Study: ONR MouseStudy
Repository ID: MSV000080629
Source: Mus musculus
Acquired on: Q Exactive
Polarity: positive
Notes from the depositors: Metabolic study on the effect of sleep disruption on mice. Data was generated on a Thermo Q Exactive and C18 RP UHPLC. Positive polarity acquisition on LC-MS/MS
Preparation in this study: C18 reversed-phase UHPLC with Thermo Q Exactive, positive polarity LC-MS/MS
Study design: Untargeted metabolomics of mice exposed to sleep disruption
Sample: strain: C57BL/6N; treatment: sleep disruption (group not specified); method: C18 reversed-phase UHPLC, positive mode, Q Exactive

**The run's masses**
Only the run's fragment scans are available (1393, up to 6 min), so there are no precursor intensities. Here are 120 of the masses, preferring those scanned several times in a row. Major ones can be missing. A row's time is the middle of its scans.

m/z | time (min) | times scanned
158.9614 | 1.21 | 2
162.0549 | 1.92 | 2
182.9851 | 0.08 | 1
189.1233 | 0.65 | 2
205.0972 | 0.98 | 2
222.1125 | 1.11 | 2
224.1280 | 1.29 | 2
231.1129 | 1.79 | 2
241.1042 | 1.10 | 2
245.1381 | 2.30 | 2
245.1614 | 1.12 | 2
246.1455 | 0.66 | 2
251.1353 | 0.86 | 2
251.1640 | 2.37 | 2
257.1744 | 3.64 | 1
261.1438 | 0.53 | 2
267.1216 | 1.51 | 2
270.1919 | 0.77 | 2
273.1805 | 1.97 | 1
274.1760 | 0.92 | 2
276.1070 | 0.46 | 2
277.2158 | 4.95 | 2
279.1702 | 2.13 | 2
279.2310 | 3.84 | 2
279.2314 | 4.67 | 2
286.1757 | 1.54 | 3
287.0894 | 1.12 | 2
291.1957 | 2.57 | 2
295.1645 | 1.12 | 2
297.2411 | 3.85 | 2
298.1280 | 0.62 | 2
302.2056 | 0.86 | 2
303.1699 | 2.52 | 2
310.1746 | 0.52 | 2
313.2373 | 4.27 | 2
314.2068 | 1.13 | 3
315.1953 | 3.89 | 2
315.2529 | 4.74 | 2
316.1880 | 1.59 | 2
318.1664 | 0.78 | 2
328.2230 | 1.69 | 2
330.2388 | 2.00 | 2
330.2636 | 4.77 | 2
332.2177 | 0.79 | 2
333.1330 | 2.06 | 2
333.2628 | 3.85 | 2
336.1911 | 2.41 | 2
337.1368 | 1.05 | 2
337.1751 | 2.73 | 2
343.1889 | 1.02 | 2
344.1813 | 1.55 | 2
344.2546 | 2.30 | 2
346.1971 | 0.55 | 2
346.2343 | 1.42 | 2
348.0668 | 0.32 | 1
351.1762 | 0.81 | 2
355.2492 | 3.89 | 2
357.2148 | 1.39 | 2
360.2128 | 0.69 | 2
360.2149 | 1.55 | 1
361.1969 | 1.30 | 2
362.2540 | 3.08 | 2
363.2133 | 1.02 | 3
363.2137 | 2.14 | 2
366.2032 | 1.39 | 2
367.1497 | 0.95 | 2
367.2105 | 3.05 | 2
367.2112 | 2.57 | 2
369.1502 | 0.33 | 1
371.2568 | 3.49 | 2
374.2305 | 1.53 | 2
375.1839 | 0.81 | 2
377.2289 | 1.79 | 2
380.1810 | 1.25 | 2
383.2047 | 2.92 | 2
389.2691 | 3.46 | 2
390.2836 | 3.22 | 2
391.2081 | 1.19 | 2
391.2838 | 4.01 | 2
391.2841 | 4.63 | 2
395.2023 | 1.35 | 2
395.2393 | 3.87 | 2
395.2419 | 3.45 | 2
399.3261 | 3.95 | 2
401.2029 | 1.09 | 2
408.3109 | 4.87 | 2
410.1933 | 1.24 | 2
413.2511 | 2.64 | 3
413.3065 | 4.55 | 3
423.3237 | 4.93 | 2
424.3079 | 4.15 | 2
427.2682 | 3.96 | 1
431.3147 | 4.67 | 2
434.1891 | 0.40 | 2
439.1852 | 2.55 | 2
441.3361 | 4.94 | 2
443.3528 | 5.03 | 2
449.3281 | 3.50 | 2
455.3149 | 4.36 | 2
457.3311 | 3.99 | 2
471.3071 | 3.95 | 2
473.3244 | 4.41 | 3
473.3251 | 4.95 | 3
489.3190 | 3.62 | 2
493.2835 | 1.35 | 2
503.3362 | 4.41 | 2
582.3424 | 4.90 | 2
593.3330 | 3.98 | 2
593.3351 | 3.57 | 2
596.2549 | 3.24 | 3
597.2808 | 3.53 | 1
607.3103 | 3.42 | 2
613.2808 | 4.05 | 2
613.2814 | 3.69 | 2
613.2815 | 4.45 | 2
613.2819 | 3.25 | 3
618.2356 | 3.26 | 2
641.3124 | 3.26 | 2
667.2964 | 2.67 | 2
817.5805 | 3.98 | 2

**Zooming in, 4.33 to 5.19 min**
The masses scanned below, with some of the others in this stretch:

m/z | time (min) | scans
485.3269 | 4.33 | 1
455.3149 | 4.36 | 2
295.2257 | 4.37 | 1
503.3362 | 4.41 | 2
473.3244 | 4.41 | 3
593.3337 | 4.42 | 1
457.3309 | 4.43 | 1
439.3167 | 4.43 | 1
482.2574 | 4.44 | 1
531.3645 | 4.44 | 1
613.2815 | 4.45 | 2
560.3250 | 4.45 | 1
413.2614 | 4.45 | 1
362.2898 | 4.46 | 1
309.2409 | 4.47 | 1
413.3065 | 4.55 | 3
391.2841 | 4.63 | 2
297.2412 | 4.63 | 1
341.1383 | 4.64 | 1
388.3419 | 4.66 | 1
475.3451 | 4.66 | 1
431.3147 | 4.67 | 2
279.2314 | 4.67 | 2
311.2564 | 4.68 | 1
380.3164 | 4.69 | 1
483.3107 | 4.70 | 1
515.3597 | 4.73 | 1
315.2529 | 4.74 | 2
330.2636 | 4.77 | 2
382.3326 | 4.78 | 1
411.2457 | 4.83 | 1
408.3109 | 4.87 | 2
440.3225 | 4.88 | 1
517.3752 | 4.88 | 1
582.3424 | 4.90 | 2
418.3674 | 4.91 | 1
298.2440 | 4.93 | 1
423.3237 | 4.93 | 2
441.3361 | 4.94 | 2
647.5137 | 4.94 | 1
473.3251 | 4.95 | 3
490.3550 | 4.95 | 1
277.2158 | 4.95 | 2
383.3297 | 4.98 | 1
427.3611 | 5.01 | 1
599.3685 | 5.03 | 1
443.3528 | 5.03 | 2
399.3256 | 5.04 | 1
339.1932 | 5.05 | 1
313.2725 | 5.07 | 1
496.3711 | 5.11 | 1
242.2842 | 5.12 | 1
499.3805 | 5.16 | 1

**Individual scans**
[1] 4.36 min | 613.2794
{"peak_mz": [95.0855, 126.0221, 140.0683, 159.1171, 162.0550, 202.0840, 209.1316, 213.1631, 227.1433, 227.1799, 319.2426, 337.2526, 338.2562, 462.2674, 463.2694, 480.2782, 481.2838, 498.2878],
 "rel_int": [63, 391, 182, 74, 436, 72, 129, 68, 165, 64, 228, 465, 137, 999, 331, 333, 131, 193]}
Tentatively 3-Sulfocholyltaurine, CC(CCC(=O)NCCS(=O)(=O)O)C1CCC2C3C(O)CC4CC(OS(=O)(=O)O)CCC4(C)C3CC(O)C12C or a related isomer (C26H45NO10S2, [M+NH4]+). Class: Steroids and steroid derivatives.
Chance of each structure for C26H45NO10S2 [M+NH4]+:
3-Sulfocholyltaurine, CC(CCC(=O)NCCS(=O)(=O)O)C1CCC2C3C(O)CC4CC(OS(=O)(=O)O)CCC4(C)C3CC(O)C12C, p=0.14
CC(CCC(=O)NCCS(=O)(=O)O)C1CCC2C3C(OS(=O)(=O)O)CC4CC(O)CCC4(C)C3CC(O)C12C, p=0.07
CC(CCC(=O)NCCS(=O)(=O)O)C1CCC2C3C(O)CC4CC(O)CCC4(C)C3CC(OS(=O)(=O)O)C12C (in silico), p=0.03
something else, p=0.76
Peaks:
95.0855 C7H11+
126.0221 C2H8NO3S+
159.1171 C12H15+
162.0550 C9H8NO2+
213.1631 C16H21+
227.1433 C16H19O+
227.1799 C17H23+

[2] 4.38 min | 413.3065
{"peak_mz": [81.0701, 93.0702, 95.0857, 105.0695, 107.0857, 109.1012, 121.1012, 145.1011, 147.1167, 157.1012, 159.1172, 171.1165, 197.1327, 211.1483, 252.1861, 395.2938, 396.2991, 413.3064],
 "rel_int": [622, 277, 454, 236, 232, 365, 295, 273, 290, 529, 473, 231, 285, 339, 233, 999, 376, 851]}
Ion formula C27H41O3+; adduct and structure open. This scan alone may not settle the call.
Peaks:
81.0701 C6H9+
93.0702 C7H9+
95.0857 C7H11+
105.0695 C8H9+
107.0857 C8H11+
109.1012 C8H13+
121.1012 C9H13+
145.1011 C11H13+
147.1167 C11H15+
157.1012 C12H13+
159.1172 C12H15+
171.1165 C13H15+
197.1327 C15H17+
211.1483 C16H19+
252.1861 C19H24+•
395.2938 C27H39O2+ (H2O lost)
413.3064 precursor

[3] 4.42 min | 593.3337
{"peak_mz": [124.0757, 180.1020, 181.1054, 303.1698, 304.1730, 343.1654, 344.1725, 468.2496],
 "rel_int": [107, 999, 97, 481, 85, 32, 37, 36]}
Tentatively Urobilinogen, CCC1=C(C)C(Cc2[nH]c(Cc3[nH]c(CC4NC(=O)C(C)=C4CC)c(C)c3CCC(=O)O)c(CCC(=O)O)c2C)NC1=O (C33H44N4O6, [M+H]+). Class: Tetrapyrroles and derivatives.
Chance of each structure for C33H44N4O6 [M+H]+:
Urobilinogen, CCC1=C(C)C(Cc2[nH]c(Cc3[nH]c(CC4NC(=O)C(C)=C4CC)c(C)c3CCC(=O)O)c(CCC(=O)O)c2C)NC1=O, p=0.65
CCC1=C(C)C(Cc2[nH]c(Cc3[nH]c(CC4NC(=O)C(CC)=C4C)c(C)c3CCC(=O)O)c(CCC(=O)O)c2C)NC1=O, p=0.06
something else, p=0.29
Peaks:
124.0757 C7H10NO+
180.1020 C10H14NO2+
303.1698 C17H23N2O3+

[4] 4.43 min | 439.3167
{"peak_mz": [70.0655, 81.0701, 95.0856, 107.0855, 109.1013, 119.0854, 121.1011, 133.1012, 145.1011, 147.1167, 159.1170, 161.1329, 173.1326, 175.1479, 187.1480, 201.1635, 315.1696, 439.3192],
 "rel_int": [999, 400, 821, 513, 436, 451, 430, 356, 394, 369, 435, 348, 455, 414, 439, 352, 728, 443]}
Small ions: 173.1326 C13H17+, 161.1329 C12H17+, 159.1170 C12H15+, 147.1167 C11H15+, 145.1011 C11H13+, 133.1012 C10H13+, 121.1011 C9H13+, 119.0854 C9H11+, 109.1013 C8H13+, 107.0855 C8H11+, 95.0856 C7H11+, 81.0701 C6H9+, 70.0655 C4H8N+. Often a marker: 70.0655 (proline immonium); isomers are possible.

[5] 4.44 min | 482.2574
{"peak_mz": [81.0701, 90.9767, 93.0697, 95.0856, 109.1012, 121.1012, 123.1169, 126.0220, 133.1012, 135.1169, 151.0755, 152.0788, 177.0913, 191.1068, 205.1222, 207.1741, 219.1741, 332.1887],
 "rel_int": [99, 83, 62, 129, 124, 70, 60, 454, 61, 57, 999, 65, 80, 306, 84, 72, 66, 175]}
Likely formula C25H39NO6S ([M+H]+, ion C25H40NO6S+).
Chance of each structure for C25H39NO6S [M+H]+:
CC(=CCCC1(C)CCc2cc(O)c(C)c(C)c2O1)CCCC(C)C(=O)NCCS(=O)(=O)O (in silico), p=0.15
something else, p=0.85
Peaks:
81.0701 C6H9+
93.0697 C7H9+
95.0856 C7H11+
109.1012 C8H13+
121.1012 C9H13+
123.1169 C9H15+
126.0220 C2H8NO3S+
133.1012 C10H13+
135.1169 C10H15+
151.0755 C9H11O2+
177.0913 C11H13O2+
191.1068 C12H15O2+
205.1222 C13H17O2+
207.1741 C14H23O+
219.1741 C15H23O+
332.1887 C16H30NO4S+

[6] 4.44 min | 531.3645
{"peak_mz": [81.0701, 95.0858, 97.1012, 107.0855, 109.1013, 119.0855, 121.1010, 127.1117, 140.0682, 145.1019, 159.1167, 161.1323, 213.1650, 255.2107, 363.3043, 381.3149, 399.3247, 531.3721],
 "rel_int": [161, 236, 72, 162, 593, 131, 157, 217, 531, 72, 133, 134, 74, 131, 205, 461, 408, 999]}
Ion formula probably C32H51O6+. This scan alone may not settle the call.
Peaks:
81.0701 C6H9+
95.0858 C7H11+
97.1012 C7H13+
107.0855 C8H11+
109.1013 C8H13+
119.0855 C9H11+
121.1010 C9H13+
127.1117 C8H15O+
145.1019 C11H13+
159.1167 C12H15+
161.1323 C12H17+
213.1650 C16H21+
255.2107 C19H27+
363.3043 C27H39+
381.3149 C27H41O+
399.3247 C27H43O2+
531.3721 precursor

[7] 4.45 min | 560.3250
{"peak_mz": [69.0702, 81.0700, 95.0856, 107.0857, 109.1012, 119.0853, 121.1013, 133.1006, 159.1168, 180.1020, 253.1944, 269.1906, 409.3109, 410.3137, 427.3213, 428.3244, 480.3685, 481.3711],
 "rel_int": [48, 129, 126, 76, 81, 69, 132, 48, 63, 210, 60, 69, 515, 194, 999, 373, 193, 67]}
Ion formula probably C28H50NO8S+.
Peaks:
69.0702 C5H9+
81.0700 C6H9+
95.0856 C7H11+
107.0857 C8H11+
109.1012 C8H13+
119.0853 C9H11+
121.1013 C9H13+
133.1006 C10H13+
159.1168 C12H15+
180.1020 C10H14NO2+
253.1944 C19H25+
269.1906 C19H25O+
409.3109 C25H45O2S+
427.3213 C25H47O3S+
480.3685 C28H50NO5+ (SO3 lost)

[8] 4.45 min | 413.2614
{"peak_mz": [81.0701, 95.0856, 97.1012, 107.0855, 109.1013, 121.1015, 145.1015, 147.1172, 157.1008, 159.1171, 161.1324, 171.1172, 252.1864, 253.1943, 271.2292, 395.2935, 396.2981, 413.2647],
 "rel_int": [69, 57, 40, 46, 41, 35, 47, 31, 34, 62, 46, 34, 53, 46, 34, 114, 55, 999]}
Small ions: 171.1172 C13H15+, 161.1324 C12H17+, 159.1171 C12H15+, 157.1008 C12H13+, 147.1172 C11H15+, 145.1015 C11H13+, 121.1015 C9H13+, 109.1013 C8H13+, 107.0855 C8H11+, 97.1012 C7H13+, 95.0856 C7H11+, 81.0701 C6H9+.

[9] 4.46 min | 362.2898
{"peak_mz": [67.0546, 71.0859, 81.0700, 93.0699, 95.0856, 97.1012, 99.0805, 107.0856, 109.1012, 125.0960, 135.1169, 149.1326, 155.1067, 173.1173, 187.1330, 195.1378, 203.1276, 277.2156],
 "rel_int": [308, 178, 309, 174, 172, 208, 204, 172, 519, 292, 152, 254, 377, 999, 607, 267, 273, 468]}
Likely formula C19H36O5 ([M+NH4]+, ion C19H40NO5+). Class: Fatty Acyls.
Peaks:
67.0546 C5H7+
71.0859 C5H11+
81.0700 C6H9+
93.0699 C7H9+
95.0856 C7H11+
97.1012 C7H13+
99.0805 C6H11O+
107.0856 C8H11+
109.1012 C8H13+
125.0960 C8H13O+
135.1169 C10H15+
149.1326 C11H17+
155.1067 C9H15O2+
173.1173 C9H17O3+
187.1330 C10H19O3+
195.1378 C12H19O2+
203.1276 C10H19O4+
277.2156 C18H29O2+

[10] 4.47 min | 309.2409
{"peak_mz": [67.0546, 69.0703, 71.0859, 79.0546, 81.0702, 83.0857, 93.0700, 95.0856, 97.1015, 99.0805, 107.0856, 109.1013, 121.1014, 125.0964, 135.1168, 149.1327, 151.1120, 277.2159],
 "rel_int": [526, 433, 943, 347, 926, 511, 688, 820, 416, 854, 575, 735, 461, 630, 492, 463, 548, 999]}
Comes out with scan 9, and together they fit one molecule, C19H36O5, as [M+NH4]+ there and [M+H-2H2O]+ here. Going by this scan only: Tentatively the lipid FA 18:3;O methyl ester (C19H32O3, [M+H]+).
Peaks:
67.0546 C5H7+
69.0703 C5H9+
71.0859 C5H11+
79.0546 C6H7+
81.0702 C6H9+
83.0857 C6H11+
93.0700 C7H9+
95.0856 C7H11+
97.1015 C7H13+
99.0805 C6H11O+
107.0856 C8H11+
109.1013 C8H13+
121.1014 C9H13+
125.0964 C8H13O+
135.1168 C10H15+
149.1327 C11H17+
151.1120 C10H15O+
277.2159 C18H29O2+ (CH4O lost)

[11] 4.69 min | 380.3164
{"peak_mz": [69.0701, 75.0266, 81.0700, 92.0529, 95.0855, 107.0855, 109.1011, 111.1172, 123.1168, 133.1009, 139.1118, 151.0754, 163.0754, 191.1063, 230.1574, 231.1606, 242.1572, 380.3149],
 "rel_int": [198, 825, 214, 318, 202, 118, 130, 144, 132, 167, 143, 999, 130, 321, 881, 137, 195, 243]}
Small ions: 133.1009 C10H13+, 123.1168 C9H15+, 111.1172 C8H15+, 109.1011 C8H13+, 107.0855 C8H11+, 95.0855 C7H11+, 81.0700 C6H9+, 69.0701 C5H9+.

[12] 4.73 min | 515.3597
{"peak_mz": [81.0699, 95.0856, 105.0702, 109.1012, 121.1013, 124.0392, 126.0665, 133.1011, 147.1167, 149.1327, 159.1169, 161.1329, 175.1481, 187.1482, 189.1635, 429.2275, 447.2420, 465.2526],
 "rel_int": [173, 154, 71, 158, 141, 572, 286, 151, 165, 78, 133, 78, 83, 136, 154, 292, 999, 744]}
Small ions: 161.1329 C12H17+, 159.1169 C12H15+, 149.1327 C11H17+, 147.1167 C11H15+, 133.1011 C10H13+, 121.1013 C9H13+, 109.1012 C8H13+, 105.0702 C8H9+, 95.0856 C7H11+, 81.0699 C6H9+.

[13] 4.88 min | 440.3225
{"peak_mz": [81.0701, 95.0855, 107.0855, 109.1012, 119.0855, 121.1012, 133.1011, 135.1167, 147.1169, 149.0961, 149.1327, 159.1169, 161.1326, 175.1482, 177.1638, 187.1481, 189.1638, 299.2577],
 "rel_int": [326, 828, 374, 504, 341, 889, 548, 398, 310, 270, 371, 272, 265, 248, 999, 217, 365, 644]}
Ion formula probably C29H43O3+. The selected precursor is its M+1 isotope peak.

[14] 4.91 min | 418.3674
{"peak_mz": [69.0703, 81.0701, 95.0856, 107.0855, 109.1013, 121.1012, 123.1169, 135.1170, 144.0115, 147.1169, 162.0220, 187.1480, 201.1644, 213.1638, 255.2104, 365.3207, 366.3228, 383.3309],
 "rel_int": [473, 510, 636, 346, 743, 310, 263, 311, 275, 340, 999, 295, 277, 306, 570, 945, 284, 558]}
Likely formula C27H44O2 ([M+NH4]+, ion C27H48NO2+). Class: Steroids and steroid derivatives.
Chance of each structure for C27H44O2 [M+NH4]+:
CC(CCC1OC1(C)C)C1CCC2C3CCC4CC(=O)CCC4(C)C3CCC12C, p=0.08
24-oxocholesterol (LMST01010133), CC(C)C(=O)CCC(C)C1CCC2C3CC=C4CC(O)CCC4(C)C3CCC12C, p=0.05
cholesta-5,7-dien-3beta,25-diol, CC(CCCC(C)(C)O)C1CCC2C3=CC=C4CC(O)CCC4(C)C3CCC21C, p=0.05
cholesta-5,24Z-dien-3beta,27-diol, CC(=CCCC(C)C1CCC2C3CC=C4CC(O)CCC4(C)C3CCC12C)CO, p=0.04
Calcidiol, C=C1CCC(O)CC1=CC=C1CCCC2(C)C1CCC2C(C)CCCC(C)(C)O, p=0.03
something else, p=0.75
Peaks:
69.0703 C5H9+
81.0701 C6H9+
95.0856 C7H11+
107.0855 C8H11+
109.1013 C8H13+
121.1012 C9H13+
123.1169 C9H15+
135.1170 C10H15+
147.1169 C11H15+
187.1480 C14H19+
201.1644 C15H21+
213.1638 C16H21+
365.3207 C27H41+ (2 H2O + NH3 lost)
383.3309 C27H43O+ (H2O + NH3 lost)

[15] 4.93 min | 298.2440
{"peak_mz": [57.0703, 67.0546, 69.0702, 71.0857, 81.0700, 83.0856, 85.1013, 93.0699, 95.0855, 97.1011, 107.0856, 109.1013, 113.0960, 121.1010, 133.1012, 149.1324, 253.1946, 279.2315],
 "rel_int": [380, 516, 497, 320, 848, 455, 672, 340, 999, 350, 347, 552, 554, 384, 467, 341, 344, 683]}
Small ions: 97.1011 C7H13+, 95.0855 C7H11+, 93.0699 C7H9+, 85.1013 C6H13+, 83.0856 C6H11+, 81.0700 C6H9+, 71.0857 C5H11+, 69.0702 C5H9+, 67.0546 C5H7+, 57.0703 C4H9+.

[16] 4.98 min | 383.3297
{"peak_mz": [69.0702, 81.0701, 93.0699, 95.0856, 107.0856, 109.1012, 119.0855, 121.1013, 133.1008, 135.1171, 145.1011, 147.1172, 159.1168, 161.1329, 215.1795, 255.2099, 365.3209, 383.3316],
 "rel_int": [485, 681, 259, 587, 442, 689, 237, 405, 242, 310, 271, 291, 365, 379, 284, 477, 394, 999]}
Appears at about the same time as scan 14, and together they fit one molecule, C27H44O2, as [M+NH4]+ there and [M+H-H2O]+ here. Level 2: 24-oxocholesterol (LMST01010133) | C27H44O2 | [M+H-H2O]+ | C12=CCC3C(CCC4(C)C(C(C)CCC(=O)C(C)C)CCC34)C1(C)CCC(O)C2. (Lipids and lipid-like molecules > Steroids and steroid derivatives).
Peaks:
69.0702 C5H9+
81.0701 C6H9+
93.0699 C7H9+
95.0856 C7H11+
107.0856 C8H11+
109.1012 C8H13+
119.0855 C9H11+
121.1013 C9H13+
133.1008 C10H13+
135.1171 C10H15+
145.1011 C11H13+
147.1172 C11H15+
159.1168 C12H15+
161.1329 C12H17+
215.1795 C16H23+
255.2099 C19H27+
365.3209 C27H41+ (H2O lost)
383.3316 precursor

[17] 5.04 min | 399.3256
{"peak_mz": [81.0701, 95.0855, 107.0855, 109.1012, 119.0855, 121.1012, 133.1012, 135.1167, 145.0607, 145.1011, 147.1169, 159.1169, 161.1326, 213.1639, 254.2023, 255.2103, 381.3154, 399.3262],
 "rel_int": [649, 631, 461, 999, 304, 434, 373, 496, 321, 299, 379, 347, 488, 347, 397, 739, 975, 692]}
Ion formula C27H43O2+; adduct and structure open. Class: Steroids and steroid derivatives.
Peaks:
81.0701 C6H9+
95.0855 C7H11+
107.0855 C8H11+
109.1012 C8H13+
119.0855 C9H11+
121.1012 C9H13+
133.1012 C10H13+
135.1167 C10H15+
145.1011 C11H13+
147.1169 C11H15+
159.1169 C12H15+
161.1326 C12H17+
213.1639 C16H21+
254.2023 C19H26+•
255.2103 C19H27+
381.3154 C27H41O+ (H2O lost)
399.3262 precursor

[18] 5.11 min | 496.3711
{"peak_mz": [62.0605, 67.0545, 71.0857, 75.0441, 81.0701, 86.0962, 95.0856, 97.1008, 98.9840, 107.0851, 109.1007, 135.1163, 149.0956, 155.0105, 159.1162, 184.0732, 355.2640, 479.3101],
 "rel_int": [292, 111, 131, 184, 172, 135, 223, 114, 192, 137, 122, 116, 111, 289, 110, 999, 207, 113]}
Small ions: 159.1162 C12H15+, 135.1163 C10H15+, 109.1007 C8H13+, 107.0851 C8H11+, 97.1008 C7H13+, 95.0856 C7H11+, 86.0962 C5H12N+, 81.0701 C6H9+, 75.0441 C3H7O2+, 71.0857 C5H11+, 67.0545 C5H7+, 62.0605 C2H8NO+.

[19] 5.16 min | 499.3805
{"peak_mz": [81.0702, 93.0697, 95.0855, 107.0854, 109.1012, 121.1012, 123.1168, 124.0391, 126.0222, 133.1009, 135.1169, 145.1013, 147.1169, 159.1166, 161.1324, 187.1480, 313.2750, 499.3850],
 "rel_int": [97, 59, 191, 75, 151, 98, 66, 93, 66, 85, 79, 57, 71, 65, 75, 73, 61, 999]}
Small ions: 161.1324 C12H17+, 159.1166 C12H15+, 147.1169 C11H15+, 145.1013 C11H13+, 135.1169 C10H15+, 133.1009 C10H13+, 123.1168 C9H15+, 121.1012 C9H13+, 109.1012 C8H13+, 107.0854 C8H11+, 95.0855 C7H11+, 93.0697 C7H9+, 81.0702 C6H9+.

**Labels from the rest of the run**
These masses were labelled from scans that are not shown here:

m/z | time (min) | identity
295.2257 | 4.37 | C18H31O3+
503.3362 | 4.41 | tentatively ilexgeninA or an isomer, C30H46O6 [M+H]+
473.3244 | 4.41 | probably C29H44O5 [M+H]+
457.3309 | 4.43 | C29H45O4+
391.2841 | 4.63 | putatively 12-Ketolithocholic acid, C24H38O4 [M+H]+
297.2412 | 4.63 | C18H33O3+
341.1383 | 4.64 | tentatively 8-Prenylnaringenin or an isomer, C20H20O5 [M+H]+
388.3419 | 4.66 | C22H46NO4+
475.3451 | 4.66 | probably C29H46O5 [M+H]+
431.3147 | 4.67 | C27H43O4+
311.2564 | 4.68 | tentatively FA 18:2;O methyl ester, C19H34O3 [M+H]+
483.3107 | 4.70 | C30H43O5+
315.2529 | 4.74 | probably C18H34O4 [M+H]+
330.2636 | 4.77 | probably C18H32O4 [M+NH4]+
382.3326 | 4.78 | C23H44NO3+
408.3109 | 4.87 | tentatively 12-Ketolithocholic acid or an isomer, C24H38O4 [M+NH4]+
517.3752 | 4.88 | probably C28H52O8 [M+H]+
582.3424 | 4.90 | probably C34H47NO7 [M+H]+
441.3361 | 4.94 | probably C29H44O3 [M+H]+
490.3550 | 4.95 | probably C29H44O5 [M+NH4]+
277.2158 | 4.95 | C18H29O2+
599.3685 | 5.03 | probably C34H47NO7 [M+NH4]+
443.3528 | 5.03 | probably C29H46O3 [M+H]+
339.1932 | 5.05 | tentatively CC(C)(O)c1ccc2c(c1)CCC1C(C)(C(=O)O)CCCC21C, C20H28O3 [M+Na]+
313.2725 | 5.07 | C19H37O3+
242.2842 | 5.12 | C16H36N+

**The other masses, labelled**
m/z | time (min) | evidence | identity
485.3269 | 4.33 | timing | probably [M+H-H2O]+ of the molecule that gives 503.3362 (tentatively ilexgeninA or an isomer)
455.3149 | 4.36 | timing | probably [M+H-H2O]+ of the molecule that gives 473.3244 (C29H44O5)
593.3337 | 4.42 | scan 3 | tentatively Urobilinogen, C33H44N4O6 [M+H]+
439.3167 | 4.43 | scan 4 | unknown
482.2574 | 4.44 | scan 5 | probably C25H39NO6S [M+H]+
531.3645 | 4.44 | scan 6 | tentatively C32H51O6+
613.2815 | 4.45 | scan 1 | tentatively 3-Sulfocholyltaurine or an isomer, C26H45NO10S2 [M+NH4]+
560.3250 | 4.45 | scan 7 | tentatively C28H50NO8S+
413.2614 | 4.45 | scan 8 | unknown
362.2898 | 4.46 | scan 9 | probably C19H36O5 [M+NH4]+
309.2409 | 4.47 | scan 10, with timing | tentatively FA 18:3;O methyl ester, C19H32O3 [M+H]+, though it may just be [M+H-2H2O]+ of the molecule that gives 362.2898 (C19H36O5)
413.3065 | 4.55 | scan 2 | probably C27H41O3+
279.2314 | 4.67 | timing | probably [M+H-2H2O]+ of the molecule that gives 315.2529 (C18H34O4)
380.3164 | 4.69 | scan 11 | unknown
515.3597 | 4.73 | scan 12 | unknown
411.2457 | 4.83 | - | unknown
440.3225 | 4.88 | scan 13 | perhaps an isotope peak of C29H43O3+
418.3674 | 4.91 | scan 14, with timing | probably [M+NH4]+ of the molecule that gives 383.3297 (putatively 24-oxocholesterol (LMST01010133))
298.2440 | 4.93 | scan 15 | unknown
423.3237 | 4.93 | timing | probably [M+H-H2O]+ of the molecule that gives 441.3361 (C29H44O3)
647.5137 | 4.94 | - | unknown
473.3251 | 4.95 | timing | probably [M+H]+ of the molecule that gives 490.3550 (C29H44O5)
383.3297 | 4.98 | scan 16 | putatively 24-oxocholesterol (LMST01010133), C27H44O2 [M+H-H2O]+
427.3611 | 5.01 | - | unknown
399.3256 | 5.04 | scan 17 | C27H43O2+
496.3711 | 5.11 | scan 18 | unknown
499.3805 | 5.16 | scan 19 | unknown

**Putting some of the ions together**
- At 4.41 min, 2 masses probably come from one molecule, tentatively ilexgeninA or an isomer (C30H46O6): 503.3362 [M+H]+ and 485.3269 [M+H-H2O]+.
- At 4.41 min, 2 masses probably come from one molecule, C29H44O5: 473.3244 [M+H]+ and 455.3149 [M+H-H2O]+.
- At 4.74 min, 2 masses probably come from one molecule, C18H34O4: 315.2529 [M+H]+ and 279.2314 [M+H-2H2O]+.
- At 4.94 min, 2 masses probably come from one molecule, C29H44O3: 441.3361 [M+H]+ and 423.3237 [M+H-H2O]+.
- At 4.95 min, 2 masses probably come from one molecule, C29H44O5: 490.3550 [M+NH4]+ and 473.3251 [M+H]+.
- At 4.98 min, 2 masses probably come from one molecule, putatively 24-oxocholesterol (LMST01010133) (C27H44O2): 383.3297 [M+H-H2O]+ and 418.3674 [M+NH4]+.